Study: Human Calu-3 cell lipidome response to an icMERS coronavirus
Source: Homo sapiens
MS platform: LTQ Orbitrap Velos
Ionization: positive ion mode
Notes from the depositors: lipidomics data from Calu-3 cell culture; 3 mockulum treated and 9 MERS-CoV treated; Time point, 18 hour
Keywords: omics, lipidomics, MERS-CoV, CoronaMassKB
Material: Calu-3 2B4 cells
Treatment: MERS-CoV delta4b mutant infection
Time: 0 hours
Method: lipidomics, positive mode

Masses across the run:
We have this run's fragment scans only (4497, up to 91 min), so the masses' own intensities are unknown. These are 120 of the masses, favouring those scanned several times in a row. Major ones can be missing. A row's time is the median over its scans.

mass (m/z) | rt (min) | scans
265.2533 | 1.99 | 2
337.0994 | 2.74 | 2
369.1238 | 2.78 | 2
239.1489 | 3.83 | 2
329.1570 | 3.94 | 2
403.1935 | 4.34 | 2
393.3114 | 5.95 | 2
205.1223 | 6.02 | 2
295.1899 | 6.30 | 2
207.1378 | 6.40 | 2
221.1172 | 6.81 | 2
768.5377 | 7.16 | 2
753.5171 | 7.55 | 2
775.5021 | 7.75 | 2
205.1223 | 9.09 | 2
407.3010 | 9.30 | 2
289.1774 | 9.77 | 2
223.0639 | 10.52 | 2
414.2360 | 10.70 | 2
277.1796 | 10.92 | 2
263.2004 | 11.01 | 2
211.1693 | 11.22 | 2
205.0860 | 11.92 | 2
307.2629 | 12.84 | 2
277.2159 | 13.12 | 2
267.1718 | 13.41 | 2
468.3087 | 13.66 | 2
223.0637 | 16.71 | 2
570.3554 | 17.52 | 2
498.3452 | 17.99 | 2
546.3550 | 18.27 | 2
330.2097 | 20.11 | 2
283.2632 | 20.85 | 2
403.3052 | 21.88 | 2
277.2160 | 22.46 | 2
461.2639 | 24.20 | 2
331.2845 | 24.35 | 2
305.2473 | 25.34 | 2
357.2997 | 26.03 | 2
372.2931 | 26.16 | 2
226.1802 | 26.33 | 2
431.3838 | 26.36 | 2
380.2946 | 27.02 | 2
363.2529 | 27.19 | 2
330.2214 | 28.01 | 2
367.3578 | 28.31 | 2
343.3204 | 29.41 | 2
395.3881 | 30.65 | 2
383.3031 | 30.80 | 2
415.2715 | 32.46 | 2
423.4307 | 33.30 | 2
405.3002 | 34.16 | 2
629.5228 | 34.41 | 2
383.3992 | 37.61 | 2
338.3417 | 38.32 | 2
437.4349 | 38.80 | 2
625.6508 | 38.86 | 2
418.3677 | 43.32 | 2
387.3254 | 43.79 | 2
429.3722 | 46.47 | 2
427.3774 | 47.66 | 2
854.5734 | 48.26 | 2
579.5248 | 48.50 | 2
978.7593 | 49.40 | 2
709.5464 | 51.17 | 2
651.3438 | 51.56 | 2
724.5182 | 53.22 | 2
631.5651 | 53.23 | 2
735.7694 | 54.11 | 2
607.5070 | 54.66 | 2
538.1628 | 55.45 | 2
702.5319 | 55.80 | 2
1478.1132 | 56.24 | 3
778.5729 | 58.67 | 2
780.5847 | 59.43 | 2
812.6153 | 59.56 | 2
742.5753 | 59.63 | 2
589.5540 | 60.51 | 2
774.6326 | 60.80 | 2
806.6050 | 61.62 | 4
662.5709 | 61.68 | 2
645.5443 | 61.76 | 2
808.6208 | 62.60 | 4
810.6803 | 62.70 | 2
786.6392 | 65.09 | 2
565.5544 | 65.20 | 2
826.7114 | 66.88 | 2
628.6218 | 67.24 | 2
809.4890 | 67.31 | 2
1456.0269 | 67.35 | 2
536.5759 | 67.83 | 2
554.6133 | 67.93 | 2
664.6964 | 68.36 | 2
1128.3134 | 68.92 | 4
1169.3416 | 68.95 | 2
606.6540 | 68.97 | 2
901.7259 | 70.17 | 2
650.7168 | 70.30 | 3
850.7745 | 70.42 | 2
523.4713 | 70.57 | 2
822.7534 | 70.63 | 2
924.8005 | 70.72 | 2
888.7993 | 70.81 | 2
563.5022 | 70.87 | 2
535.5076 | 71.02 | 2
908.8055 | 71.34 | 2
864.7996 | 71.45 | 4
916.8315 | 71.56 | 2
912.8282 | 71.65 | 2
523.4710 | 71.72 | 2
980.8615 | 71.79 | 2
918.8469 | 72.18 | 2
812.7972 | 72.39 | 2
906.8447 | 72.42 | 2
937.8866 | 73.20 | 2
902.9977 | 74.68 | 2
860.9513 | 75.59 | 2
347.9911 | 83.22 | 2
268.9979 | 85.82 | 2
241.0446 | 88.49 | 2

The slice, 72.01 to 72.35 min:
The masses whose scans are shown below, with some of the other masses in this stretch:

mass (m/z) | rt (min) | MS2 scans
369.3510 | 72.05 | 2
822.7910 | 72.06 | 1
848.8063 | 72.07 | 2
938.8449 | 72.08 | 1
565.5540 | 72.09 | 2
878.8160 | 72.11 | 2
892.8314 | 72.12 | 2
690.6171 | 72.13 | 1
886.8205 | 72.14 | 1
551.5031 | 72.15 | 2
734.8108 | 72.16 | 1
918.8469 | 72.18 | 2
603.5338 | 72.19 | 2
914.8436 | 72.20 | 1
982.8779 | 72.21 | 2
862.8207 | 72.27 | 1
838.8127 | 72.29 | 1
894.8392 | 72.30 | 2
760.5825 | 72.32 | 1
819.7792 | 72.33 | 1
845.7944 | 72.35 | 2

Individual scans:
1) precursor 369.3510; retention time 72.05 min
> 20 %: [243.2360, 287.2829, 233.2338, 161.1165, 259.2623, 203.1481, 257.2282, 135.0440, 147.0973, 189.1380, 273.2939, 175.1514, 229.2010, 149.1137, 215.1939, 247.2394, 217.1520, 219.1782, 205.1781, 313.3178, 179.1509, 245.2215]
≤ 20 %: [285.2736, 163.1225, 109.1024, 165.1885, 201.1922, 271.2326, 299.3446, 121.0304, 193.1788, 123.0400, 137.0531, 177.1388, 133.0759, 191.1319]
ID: Ion formula C27H45+; adduct and structure open. A better scan would help confirm this. Much of the strong signal is not assigned to this ion.

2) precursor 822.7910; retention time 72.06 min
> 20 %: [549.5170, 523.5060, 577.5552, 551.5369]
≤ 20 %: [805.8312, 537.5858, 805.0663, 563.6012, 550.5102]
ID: Ion formula C52H104NO5+; adduct and structure open.

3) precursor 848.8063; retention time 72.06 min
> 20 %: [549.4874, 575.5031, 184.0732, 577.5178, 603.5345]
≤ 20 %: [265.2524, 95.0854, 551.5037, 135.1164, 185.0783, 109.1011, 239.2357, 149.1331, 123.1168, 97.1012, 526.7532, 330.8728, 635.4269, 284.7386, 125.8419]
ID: Fragments with one fitting formula: 149.1331 C11H17+, 135.1164 C10H15+, 123.1168 C9H15+, 109.1011 C8H13+, 97.1012 C7H13+, 95.0854 C7H11+.

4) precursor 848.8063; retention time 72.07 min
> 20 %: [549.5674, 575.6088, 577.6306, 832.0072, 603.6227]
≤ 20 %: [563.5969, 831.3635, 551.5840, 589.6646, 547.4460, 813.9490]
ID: Best ion formula, uncertain: C54H106NO5+. A better scan would help confirm this.

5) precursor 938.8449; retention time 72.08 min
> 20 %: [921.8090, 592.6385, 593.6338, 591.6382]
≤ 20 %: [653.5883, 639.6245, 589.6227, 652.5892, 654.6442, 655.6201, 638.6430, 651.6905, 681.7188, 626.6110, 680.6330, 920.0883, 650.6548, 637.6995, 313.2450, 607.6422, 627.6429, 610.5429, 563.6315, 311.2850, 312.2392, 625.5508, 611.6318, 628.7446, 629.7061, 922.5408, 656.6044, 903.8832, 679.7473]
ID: Best ion formula, uncertain: C61H110NO5+. What was isolated is the M+2 isotope of that ion.

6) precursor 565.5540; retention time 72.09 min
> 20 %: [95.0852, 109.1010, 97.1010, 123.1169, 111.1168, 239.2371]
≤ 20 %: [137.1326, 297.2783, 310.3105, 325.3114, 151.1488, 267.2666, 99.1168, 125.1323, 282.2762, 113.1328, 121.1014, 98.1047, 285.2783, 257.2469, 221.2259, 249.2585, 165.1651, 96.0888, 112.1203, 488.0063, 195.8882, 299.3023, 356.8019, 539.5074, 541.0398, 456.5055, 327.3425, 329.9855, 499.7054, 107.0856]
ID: Formula candidates: C37H73O3+, score 0.81. If right, neutral C37H72O3, [M+H]+. If C37H73O3+: peaks explained: 325.3114 C21H41O2+, 297.2783 C19H37O2+, 285.2783 C18H37O2+, 257.2469 C16H33O2+, 249.2585 C18H33+, 239.2371 C16H31O+, 221.2259 C16H29+, 151.1488 C11H19+, 137.1326 C10H17+, 125.1323 C9H17+, 123.1169 C9H15+, 121.1014 C9H13+, 113.1328 C8H17+, 111.1168 C8H15+, 109.1010 C8H13+, 99.1168 C7H15+, 97.1010 C7H13+, 95.0852 C7H11+.

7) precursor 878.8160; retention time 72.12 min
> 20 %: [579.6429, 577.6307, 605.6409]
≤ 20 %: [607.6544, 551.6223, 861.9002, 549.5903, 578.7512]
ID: Best ion formula, uncertain: C55H108NO6+. Confidence 0.64.
Peak formulas, by exact mass: m/z 577.6307 C40H81O+; m/z 579.6429 C40H83O+

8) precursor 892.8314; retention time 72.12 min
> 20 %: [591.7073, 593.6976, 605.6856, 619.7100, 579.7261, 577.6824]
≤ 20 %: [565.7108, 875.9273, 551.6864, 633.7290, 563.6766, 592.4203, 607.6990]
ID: Best ion formula, uncertain: C56H110NO6+. A better scan would help confirm this.

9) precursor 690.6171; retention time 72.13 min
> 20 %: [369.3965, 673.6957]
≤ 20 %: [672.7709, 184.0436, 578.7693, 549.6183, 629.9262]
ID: Best ion formula, uncertain: C47H80NO2+. A better scan would help confirm this. Confidence 0.79.

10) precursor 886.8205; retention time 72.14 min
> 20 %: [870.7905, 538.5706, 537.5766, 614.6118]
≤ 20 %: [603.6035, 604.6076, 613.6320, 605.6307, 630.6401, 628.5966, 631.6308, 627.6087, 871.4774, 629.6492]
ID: Best ion formula, uncertain: C57H108NO5+. A better scan would help confirm this. Confidence 0.76.
Peak formulas, by exact mass: m/z 870.7905 C56H104NO5+ (loss of CH4)

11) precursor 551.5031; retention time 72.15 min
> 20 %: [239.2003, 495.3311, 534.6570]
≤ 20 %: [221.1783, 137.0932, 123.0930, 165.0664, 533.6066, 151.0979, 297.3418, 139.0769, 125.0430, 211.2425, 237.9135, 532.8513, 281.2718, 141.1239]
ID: Best ion formula, uncertain: C35H67O4+. Confidence 0.66.
Peak formulas, by exact mass: m/z 239.2003 C15H27O2+

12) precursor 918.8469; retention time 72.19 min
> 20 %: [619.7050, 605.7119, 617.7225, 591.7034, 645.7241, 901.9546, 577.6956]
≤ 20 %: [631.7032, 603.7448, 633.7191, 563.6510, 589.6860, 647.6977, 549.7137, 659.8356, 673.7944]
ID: Best ion formula, uncertain: C58H112NO6+.

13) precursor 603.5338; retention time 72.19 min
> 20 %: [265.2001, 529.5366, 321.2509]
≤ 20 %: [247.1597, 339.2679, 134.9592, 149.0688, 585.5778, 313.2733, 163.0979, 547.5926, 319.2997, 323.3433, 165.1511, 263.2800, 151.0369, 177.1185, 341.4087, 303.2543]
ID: Ion formula C39H71O4+; adduct and structure open. A better scan would help confirm this. Much of the strong signal is not assigned to this ion.

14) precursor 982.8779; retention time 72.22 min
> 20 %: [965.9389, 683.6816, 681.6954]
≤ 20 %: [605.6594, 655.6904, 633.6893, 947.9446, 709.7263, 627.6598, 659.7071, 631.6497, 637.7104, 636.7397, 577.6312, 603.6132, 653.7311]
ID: Best ion formula, uncertain: C63H116NO6+. Much of the strong signal is not assigned to this ion.

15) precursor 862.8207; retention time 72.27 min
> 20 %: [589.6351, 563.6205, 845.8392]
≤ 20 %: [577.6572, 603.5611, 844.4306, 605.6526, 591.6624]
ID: Best ion formula, uncertain: C55H108NO5+. A better scan would help confirm this.

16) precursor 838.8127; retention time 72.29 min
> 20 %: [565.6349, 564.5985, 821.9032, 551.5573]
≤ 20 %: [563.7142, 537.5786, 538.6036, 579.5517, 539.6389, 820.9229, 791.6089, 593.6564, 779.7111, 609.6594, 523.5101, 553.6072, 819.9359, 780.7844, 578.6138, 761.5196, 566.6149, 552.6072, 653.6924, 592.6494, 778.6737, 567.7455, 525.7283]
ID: Best ion formula, uncertain: C53H106NO5+. What was isolated is the M+2 isotope of that ion.

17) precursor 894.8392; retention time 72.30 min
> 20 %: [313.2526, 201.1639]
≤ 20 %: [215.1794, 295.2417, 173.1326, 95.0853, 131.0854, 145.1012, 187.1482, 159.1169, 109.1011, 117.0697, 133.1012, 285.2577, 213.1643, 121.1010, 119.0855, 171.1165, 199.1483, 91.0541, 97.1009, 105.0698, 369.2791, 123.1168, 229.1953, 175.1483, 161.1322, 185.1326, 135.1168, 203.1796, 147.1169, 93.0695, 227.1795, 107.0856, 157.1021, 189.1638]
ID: Best ion formula, uncertain: C56H110NO6+.

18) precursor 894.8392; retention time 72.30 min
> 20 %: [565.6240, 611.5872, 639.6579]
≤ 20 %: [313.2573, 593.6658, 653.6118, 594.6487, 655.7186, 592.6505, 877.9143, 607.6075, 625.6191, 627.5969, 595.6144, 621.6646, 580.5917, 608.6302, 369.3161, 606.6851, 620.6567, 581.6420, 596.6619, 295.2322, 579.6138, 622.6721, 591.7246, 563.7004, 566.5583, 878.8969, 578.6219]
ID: Best ion formula, uncertain: C56H110NO6+. What was isolated is the M+2 isotope of that ion.

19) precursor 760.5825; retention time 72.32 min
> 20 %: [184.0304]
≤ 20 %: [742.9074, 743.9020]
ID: A weak lead: PC 34:1, C42H82NO8P, [M+H]+. Confidence 0.59.

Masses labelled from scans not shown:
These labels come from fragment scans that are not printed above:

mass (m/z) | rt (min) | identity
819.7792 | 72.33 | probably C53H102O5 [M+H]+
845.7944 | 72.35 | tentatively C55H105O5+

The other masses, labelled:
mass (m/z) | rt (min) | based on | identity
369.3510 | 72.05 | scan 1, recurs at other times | probably C27H45+ (the spectrum may be mixed) (perhaps background, or a peak's tail)
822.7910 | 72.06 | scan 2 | probably C52H104NO5+
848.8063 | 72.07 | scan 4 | tentatively C54H106NO5+
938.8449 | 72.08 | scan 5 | perhaps an isotope peak of C61H110NO5+
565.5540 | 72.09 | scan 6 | unknown
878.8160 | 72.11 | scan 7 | tentatively C55H108NO6+
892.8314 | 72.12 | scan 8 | tentatively C56H110NO6+
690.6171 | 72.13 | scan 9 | tentatively C47H80NO2+
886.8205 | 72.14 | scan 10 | tentatively C57H108NO5+
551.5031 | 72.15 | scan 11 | tentatively C35H67O4+
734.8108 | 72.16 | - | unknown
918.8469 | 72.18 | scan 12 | tentatively C58H112NO6+
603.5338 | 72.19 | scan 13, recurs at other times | probably C39H71O4+ (the spectrum may be mixed) (perhaps background, or a peak's tail)
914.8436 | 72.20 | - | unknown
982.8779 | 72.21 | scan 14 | tentatively C63H116NO6+ (the spectrum may be mixed)
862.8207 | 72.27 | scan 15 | tentatively C55H108NO5+
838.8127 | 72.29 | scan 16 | perhaps an isotope peak of C53H106NO5+
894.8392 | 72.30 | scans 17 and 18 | perhaps an isotope peak of C56H110NO6+
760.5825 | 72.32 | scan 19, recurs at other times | tentatively PC 34:1, C42H82NO8P [M+H]+ (perhaps background, or a peak's tail)